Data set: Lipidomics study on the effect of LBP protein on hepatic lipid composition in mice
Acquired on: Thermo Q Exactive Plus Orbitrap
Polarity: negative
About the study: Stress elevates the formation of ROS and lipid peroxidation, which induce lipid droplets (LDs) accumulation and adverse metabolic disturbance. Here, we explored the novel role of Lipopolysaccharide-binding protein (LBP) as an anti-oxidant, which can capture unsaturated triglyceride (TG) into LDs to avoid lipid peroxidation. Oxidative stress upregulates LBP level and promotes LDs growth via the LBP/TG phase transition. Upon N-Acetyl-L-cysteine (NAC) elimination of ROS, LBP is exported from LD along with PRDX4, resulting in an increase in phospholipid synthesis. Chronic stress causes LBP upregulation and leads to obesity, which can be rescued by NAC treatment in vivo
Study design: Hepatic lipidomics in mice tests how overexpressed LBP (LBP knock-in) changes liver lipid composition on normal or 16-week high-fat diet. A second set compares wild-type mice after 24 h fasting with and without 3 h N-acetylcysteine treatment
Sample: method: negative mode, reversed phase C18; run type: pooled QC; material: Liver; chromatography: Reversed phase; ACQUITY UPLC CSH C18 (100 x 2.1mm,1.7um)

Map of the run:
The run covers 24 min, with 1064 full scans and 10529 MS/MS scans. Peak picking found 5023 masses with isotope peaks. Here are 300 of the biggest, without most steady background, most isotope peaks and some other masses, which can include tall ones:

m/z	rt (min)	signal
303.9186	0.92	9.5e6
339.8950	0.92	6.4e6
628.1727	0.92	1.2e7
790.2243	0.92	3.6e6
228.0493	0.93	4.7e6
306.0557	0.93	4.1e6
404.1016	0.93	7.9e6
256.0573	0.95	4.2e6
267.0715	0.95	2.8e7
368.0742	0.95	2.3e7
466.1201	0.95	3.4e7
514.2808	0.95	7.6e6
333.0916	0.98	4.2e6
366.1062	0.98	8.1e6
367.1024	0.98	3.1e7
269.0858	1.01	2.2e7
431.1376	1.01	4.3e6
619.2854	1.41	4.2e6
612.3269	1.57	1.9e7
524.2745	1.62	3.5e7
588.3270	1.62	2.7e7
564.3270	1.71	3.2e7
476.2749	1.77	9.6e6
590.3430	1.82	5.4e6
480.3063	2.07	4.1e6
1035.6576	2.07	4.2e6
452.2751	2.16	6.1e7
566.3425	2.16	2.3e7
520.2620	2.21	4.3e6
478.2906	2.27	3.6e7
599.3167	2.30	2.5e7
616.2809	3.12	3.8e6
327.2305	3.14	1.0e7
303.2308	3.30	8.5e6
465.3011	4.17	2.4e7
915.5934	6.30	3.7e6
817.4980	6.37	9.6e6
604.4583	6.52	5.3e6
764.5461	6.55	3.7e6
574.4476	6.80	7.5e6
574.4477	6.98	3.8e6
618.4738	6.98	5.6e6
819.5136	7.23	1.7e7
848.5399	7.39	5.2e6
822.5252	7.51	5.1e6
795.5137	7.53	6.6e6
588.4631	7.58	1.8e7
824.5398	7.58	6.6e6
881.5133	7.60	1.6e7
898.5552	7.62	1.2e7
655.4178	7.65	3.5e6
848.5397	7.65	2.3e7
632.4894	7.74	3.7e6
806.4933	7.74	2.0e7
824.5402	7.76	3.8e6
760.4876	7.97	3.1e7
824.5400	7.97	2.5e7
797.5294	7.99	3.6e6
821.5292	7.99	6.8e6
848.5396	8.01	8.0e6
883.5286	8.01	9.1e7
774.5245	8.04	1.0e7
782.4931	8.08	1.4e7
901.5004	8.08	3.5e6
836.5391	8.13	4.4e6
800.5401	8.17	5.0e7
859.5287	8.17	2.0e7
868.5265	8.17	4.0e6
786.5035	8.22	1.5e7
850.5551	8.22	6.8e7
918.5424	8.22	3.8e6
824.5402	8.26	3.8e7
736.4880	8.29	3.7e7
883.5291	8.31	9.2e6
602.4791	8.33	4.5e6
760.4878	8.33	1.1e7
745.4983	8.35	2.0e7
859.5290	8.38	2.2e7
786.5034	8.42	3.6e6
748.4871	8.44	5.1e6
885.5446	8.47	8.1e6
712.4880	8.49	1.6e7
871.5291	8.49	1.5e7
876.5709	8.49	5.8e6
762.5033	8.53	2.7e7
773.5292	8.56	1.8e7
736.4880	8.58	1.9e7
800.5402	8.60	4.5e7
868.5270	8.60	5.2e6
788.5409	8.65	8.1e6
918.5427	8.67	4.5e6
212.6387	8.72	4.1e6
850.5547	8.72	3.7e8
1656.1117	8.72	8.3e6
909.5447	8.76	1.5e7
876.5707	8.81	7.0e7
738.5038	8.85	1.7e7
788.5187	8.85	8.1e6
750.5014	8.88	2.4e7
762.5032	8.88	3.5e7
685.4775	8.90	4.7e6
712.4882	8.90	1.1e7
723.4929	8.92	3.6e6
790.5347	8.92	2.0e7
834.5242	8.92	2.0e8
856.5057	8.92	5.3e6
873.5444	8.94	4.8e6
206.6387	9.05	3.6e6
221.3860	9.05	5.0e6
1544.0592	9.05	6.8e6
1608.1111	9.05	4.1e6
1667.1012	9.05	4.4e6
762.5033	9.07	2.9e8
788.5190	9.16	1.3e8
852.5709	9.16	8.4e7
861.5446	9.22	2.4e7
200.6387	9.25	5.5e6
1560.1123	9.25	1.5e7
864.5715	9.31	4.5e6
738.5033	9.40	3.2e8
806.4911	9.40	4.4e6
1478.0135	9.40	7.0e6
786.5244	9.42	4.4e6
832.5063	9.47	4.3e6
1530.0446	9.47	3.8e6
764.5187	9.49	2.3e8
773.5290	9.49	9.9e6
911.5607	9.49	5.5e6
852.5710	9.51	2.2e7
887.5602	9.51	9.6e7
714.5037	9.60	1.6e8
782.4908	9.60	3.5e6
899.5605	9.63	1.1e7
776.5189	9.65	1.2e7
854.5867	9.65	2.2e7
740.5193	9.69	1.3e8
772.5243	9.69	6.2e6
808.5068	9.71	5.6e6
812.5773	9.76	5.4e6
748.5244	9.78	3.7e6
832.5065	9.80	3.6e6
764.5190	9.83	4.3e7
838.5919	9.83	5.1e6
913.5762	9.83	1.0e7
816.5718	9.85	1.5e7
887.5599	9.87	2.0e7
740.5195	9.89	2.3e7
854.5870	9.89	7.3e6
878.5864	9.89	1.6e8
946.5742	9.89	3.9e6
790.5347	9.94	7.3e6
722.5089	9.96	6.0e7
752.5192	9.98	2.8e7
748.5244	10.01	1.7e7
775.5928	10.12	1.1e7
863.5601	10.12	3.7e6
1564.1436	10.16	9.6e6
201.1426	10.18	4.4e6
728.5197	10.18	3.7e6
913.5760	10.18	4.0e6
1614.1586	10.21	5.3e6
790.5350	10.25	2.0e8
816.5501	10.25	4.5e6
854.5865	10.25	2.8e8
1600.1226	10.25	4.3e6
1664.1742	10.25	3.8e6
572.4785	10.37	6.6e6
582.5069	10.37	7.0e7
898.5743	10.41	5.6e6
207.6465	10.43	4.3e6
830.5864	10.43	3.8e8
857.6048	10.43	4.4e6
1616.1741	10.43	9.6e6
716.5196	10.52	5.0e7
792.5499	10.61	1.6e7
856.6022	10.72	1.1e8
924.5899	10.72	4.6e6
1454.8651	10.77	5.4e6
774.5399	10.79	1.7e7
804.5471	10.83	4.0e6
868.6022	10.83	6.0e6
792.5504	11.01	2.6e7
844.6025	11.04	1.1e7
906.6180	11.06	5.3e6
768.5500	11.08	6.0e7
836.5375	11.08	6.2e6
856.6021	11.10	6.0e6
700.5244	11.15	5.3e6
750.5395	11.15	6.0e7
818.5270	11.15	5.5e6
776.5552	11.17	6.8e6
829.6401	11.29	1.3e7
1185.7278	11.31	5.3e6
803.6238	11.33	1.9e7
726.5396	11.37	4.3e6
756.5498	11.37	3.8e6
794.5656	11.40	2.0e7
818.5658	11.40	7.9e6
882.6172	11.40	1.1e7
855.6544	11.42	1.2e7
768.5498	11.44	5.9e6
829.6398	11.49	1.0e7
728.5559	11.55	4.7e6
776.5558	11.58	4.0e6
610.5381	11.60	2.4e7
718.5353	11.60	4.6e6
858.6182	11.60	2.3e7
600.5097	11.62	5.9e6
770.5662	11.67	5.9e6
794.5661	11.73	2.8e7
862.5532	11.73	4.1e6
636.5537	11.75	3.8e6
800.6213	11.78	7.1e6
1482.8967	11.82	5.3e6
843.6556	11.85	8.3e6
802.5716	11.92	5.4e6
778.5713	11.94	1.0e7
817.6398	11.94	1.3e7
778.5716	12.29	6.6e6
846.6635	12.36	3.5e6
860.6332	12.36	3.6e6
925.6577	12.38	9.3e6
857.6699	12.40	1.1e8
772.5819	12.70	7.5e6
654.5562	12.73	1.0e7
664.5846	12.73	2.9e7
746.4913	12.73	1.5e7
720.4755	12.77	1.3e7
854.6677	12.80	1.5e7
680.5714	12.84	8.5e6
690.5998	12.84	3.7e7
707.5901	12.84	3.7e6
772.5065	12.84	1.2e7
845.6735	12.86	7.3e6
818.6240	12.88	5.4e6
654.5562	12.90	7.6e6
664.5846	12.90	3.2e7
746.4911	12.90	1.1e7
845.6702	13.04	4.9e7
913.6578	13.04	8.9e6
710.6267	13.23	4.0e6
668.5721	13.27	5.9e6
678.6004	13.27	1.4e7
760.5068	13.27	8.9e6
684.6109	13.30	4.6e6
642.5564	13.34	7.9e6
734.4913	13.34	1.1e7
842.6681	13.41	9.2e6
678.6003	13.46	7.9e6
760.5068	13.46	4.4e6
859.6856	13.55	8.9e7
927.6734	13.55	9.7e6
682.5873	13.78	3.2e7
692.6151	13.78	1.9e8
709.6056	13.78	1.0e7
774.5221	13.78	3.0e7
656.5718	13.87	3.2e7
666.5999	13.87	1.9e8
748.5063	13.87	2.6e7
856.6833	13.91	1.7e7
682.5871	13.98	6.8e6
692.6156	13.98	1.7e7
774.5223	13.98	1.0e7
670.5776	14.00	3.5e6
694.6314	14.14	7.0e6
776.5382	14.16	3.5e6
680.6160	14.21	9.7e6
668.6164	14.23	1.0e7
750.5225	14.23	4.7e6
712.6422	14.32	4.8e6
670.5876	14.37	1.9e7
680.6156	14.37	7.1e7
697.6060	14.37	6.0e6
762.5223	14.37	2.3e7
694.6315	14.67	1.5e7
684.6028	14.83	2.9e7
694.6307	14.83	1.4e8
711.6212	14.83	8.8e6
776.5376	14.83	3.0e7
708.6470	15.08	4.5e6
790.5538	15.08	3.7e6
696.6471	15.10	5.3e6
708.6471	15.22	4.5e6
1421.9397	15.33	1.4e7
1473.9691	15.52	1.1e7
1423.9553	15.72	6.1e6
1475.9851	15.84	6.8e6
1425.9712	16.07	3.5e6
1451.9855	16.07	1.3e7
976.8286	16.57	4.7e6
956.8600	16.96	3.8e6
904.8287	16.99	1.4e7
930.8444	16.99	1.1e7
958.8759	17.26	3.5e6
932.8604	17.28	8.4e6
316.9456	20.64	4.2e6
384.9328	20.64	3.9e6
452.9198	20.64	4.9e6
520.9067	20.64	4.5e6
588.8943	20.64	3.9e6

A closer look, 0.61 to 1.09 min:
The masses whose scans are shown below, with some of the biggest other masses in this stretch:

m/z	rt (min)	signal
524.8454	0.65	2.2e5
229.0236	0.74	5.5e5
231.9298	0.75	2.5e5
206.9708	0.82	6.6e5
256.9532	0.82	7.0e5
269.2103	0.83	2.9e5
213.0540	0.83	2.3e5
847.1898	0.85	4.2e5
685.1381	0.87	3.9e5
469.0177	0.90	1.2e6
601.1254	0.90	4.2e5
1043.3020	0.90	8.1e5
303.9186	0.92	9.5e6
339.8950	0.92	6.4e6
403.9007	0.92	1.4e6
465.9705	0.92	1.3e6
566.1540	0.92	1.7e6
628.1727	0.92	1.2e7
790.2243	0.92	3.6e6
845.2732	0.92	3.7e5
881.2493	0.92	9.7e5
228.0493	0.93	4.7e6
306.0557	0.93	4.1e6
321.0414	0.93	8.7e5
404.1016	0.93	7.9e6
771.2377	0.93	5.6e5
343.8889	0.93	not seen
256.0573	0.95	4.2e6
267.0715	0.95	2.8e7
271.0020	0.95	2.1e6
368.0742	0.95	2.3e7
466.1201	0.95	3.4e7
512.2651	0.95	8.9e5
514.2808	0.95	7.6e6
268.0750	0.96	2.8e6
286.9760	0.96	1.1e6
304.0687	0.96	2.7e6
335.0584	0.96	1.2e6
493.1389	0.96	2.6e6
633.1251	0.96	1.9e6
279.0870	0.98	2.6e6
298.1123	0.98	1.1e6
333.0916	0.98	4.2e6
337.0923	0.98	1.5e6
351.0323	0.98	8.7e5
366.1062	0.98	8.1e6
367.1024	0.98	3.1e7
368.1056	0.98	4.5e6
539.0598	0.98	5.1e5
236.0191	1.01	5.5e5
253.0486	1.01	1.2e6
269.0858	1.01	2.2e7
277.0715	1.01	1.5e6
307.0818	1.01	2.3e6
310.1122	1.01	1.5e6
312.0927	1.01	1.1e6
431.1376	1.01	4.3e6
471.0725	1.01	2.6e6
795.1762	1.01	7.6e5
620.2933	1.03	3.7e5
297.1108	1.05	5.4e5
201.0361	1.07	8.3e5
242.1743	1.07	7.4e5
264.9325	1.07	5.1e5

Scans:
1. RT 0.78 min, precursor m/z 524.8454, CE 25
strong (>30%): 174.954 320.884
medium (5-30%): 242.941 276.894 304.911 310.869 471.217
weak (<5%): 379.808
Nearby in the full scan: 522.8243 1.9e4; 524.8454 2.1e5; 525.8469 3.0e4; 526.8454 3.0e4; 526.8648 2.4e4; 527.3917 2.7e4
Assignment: Likely inorganic or metal-containing ion.

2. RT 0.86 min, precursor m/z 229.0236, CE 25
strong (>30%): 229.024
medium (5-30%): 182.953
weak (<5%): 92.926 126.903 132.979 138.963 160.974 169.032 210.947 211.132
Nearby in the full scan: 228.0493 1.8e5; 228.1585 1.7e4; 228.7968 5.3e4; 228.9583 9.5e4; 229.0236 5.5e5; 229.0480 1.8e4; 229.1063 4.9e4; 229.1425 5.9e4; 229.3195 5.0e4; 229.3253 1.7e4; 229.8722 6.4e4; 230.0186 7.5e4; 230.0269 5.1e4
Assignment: Likely inorganic or metal-containing ion.

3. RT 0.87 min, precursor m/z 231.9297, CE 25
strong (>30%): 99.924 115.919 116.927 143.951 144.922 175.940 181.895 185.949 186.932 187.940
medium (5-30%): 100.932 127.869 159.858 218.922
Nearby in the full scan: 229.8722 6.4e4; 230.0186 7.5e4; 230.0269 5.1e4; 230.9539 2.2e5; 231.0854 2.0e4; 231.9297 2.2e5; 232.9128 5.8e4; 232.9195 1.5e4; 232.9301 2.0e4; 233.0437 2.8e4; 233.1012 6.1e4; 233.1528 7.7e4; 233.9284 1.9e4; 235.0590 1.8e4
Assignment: Likely inorganic or metal-containing ion.

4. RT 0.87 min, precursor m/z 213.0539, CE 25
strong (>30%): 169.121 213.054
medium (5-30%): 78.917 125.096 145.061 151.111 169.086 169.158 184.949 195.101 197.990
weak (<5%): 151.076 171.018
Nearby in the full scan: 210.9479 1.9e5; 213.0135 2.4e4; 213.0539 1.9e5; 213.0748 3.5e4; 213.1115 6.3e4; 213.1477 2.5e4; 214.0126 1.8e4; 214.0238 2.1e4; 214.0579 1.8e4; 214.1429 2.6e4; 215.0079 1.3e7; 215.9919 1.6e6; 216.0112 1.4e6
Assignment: Not annotated.

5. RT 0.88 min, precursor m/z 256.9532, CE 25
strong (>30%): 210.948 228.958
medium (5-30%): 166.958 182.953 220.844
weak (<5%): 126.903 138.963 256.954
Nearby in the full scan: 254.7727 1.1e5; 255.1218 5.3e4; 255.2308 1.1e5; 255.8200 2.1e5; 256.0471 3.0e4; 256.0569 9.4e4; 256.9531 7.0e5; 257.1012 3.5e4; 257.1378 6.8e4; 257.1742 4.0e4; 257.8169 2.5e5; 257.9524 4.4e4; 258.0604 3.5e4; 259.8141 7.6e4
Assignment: Likely inorganic or metal-containing ion.

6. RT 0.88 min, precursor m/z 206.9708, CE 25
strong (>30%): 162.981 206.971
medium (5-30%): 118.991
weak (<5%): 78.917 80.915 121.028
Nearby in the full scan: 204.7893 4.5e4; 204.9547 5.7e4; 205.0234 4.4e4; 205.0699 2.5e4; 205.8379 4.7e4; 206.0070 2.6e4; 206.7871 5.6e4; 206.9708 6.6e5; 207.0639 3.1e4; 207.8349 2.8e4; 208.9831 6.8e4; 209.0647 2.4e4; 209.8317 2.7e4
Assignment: Likely inorganic or metal-containing ion. This scan alone may not settle the call.

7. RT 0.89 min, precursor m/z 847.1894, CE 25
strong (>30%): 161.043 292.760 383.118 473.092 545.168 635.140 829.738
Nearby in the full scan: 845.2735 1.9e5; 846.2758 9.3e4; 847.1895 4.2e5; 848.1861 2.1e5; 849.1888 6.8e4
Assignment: Tentative composition C38H39O22-.

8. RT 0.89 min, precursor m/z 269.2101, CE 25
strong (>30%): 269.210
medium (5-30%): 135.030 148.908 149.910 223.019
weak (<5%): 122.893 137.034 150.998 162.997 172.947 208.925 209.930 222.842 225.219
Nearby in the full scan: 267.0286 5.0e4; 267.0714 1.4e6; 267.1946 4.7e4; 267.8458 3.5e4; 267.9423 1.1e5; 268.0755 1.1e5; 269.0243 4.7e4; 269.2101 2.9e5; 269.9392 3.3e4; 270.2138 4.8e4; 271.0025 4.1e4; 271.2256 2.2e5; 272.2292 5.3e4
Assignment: Tentative composition C16H29O3-. This scan alone may not settle the call.

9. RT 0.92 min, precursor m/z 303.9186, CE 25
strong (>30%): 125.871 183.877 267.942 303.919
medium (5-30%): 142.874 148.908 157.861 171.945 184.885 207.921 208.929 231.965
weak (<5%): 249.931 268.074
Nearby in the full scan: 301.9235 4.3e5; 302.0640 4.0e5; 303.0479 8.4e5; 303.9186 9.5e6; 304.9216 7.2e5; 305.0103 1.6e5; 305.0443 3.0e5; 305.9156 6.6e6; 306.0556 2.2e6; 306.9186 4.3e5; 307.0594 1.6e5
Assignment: Likely inorganic or metal-containing ion.

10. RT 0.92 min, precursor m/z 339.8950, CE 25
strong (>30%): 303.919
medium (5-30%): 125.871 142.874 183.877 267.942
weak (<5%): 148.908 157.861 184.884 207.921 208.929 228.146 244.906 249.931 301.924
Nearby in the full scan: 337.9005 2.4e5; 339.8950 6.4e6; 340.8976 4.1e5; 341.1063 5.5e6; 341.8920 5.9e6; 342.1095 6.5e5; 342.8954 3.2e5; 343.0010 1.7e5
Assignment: Likely inorganic or metal-containing ion.

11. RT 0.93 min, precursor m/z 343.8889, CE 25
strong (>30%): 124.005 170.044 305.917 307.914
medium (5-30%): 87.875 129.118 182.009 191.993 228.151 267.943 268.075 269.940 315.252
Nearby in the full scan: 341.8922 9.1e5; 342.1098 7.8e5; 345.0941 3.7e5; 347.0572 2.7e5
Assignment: Likely inorganic or metal-containing ion. This scan alone may not settle the call.

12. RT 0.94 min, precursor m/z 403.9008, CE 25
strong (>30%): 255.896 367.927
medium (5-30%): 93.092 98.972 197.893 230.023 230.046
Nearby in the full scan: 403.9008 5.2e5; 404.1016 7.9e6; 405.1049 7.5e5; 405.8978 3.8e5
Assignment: Likely inorganic or metal-containing ion. The spectrum may be mixed.

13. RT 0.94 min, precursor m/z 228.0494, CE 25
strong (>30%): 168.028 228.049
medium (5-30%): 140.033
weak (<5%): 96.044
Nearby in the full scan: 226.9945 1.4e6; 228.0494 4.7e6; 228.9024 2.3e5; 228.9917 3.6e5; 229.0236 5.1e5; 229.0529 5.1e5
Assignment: Ion formula C9H10NO6-; adduct and structure open. This scan alone may not settle the call.
Fragment ions: 140.033: C6H6NO3- (C3H4O3 lost); 168.028: C7H6NO4- (C2H4O2 lost); 228.049: precursor

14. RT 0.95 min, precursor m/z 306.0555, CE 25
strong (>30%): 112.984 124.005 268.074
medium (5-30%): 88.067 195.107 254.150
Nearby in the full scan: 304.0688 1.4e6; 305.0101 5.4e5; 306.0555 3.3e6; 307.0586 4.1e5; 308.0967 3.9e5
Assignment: Likely inorganic or metal-containing ion. This scan alone may not settle the call.

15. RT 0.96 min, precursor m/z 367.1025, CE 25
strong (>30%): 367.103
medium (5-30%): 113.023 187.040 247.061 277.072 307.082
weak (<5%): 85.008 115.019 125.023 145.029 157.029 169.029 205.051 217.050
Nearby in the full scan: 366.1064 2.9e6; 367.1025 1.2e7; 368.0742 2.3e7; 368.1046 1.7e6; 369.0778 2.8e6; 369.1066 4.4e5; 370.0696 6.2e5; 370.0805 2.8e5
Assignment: Precursor loses C2H4O2 to 307.082, C6H10O5 to 205.051, C6H12O6 to 187.040.

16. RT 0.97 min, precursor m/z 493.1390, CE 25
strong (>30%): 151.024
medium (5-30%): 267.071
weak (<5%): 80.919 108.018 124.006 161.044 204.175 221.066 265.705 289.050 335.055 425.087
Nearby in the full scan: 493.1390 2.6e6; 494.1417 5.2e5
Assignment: Tentative composition C17H25N4O13-.

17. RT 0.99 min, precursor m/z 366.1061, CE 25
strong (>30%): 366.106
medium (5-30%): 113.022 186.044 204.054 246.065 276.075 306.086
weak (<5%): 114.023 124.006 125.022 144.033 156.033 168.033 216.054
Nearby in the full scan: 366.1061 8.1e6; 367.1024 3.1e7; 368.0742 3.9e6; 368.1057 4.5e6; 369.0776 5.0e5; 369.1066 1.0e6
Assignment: Precursor loses C2H4O2 to 306.086, C6H10O5 to 204.054, C6H12O6 to 186.044.

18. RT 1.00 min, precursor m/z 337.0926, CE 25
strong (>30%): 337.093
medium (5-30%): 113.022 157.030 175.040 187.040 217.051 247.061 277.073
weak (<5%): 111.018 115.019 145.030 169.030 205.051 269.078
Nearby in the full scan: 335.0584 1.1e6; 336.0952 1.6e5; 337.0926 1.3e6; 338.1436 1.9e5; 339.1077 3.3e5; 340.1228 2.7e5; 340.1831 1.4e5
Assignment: Precursor loses C5H8O4 to 205.051, C6H10O5 to 175.040, C6H12O6 to 157.030.

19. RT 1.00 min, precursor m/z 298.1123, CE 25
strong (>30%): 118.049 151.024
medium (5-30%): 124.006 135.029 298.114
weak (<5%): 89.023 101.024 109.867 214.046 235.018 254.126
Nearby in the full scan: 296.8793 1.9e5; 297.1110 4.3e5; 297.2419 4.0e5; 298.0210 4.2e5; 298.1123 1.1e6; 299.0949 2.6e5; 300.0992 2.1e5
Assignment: Ion formula C10H20NO9-; adduct and structure open. This scan alone may not settle the call.
Candidates for C9H19NO7 [M+HCOO]-, with the chance of each: CC(O)C(N)C(=O)OCC(O)C(O)C(O)CO (in silico): 14%; something else: 86%
Fragment ions: 118.049: C4H8NO3- (C6H12O6 lost); 135.029: C4H7O5- (C6H13NO4 lost); 151.024: C4H7O6- (C6H13NO3 lost); 298.114: precursor

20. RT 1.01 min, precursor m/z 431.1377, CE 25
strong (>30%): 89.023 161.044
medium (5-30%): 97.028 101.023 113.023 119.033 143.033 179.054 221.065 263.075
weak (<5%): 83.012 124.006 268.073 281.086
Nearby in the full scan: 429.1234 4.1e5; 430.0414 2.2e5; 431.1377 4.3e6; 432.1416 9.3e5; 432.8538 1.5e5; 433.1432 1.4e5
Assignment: Tentative composition C15H27O14-.
Fragment ions: 101.023: C4H5O3-; 113.023: C5H5O3-; 143.033: C6H7O4-; 161.044: C6H9O5-; 179.054: C6H11O6-; 221.065: C8H13O7-; 263.075: C10H15O8- (C5H12O6 lost)

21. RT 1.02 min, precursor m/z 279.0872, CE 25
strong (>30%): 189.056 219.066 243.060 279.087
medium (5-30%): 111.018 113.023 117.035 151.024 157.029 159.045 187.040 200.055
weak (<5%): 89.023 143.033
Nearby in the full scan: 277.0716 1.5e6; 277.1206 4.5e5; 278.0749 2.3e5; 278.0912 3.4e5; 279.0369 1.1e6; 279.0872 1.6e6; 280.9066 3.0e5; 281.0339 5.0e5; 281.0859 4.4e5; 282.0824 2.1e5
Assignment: Precursor loses C2H4O2 to 219.066, C6H10O5 to 117.035.

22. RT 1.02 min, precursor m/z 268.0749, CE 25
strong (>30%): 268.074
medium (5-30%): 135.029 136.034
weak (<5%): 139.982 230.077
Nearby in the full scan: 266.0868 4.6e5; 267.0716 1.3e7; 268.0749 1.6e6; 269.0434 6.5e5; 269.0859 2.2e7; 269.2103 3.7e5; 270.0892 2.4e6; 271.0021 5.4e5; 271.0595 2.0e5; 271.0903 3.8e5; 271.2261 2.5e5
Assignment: Ion formula C10H11N4O5-; adduct and structure open. The selected precursor is its M+1 isotope peak.

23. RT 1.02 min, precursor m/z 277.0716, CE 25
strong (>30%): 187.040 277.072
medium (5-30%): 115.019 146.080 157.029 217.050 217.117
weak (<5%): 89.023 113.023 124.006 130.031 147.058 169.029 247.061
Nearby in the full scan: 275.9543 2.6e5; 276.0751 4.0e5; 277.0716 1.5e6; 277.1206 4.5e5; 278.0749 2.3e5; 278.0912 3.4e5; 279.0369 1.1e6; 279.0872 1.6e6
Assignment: Precursor loses C2H4O2 to 217.050, C6H10O5 to 115.019.

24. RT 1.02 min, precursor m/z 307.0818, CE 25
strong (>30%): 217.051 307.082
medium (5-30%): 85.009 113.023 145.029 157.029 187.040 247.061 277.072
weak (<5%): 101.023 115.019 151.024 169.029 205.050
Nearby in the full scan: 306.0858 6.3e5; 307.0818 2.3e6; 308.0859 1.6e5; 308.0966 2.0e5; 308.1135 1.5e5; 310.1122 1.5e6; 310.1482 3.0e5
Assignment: Precursor loses CH2O to 277.072, C2H4O2 to 247.061, C6H10O5 to 145.029.

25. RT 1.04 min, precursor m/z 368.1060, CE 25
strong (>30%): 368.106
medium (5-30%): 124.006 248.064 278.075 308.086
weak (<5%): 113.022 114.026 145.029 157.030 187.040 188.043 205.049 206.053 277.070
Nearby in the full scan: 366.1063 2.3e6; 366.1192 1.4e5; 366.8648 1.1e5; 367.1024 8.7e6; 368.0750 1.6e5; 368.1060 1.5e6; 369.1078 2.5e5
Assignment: Precursor loses C2H4O2 to 308.086, C6H10O5 to 206.053, C6H12O6 to 188.043.

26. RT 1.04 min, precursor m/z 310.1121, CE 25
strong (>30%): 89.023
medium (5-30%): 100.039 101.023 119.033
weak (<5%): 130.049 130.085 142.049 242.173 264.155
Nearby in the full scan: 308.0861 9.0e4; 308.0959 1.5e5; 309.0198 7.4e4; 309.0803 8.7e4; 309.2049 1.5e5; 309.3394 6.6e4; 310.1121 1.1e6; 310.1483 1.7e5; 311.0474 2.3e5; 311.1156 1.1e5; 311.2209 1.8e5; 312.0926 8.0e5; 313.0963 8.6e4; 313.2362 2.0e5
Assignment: Tentative composition C11H20NO9-. Some main peaks are unassigned, so the spectrum may be mixed.

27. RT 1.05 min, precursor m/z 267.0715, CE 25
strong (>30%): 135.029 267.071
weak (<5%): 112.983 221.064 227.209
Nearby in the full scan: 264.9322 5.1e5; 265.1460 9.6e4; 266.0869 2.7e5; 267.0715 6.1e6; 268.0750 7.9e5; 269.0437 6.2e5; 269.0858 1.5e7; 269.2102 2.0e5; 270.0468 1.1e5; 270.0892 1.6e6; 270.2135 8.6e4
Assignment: Tentative composition C10H11N4O5-.

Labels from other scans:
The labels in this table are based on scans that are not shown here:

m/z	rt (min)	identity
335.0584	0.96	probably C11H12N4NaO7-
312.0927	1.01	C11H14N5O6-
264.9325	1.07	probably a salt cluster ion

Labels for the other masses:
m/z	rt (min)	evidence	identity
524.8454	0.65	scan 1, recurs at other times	probably an inorganic or metal-containing ion (perhaps background, or a peak's tail)
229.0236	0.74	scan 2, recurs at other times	probably an inorganic or metal-containing ion (perhaps background, or a peak's tail)
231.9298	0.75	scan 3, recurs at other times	probably an inorganic or metal-containing ion (perhaps background, or a peak's tail)
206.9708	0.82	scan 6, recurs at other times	probably an inorganic or metal-containing ion (perhaps background, or a peak's tail)
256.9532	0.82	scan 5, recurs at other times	probably an inorganic or metal-containing ion (perhaps background, or a peak's tail)
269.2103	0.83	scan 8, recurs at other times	tentatively C16H29O3- (perhaps background, or a peak's tail)
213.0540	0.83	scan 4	unassigned
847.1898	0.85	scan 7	tentatively C38H39O22-
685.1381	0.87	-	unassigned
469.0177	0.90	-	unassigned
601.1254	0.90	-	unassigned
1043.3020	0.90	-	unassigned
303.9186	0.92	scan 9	probably an inorganic or metal-containing ion
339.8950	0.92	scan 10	probably an inorganic or metal-containing ion
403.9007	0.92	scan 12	probably an inorganic or metal-containing ion
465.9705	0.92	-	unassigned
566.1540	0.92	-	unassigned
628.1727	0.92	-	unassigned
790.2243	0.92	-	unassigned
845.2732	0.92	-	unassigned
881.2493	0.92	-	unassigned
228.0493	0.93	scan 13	probably C9H10NO6-
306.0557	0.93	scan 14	probably an inorganic or metal-containing ion
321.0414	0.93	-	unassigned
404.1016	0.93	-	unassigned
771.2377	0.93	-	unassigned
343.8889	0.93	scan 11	probably an inorganic or metal-containing ion (not in the survey scan, so doubtful)
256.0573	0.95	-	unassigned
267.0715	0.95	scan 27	tentatively C10H11N4O5-
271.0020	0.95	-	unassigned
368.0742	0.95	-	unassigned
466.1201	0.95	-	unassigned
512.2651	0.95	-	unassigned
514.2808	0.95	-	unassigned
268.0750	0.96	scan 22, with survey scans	probably an isotope peak of 267.0715
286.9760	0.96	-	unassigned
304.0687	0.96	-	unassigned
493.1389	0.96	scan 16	tentatively C17H25N4O13-
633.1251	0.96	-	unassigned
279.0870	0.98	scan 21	unassigned
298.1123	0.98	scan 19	probably C10H20NO9-
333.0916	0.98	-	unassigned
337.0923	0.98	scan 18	unassigned
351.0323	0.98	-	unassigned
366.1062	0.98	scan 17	unassigned
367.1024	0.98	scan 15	unassigned
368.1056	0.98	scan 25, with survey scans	probably an isotope peak of 366.1062
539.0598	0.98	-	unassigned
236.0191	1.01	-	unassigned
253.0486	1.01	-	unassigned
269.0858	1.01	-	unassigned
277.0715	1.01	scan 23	unassigned
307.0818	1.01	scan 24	unassigned
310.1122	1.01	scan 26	tentatively C11H20NO9- (the spectrum may be mixed)
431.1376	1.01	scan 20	tentatively C15H27O14-
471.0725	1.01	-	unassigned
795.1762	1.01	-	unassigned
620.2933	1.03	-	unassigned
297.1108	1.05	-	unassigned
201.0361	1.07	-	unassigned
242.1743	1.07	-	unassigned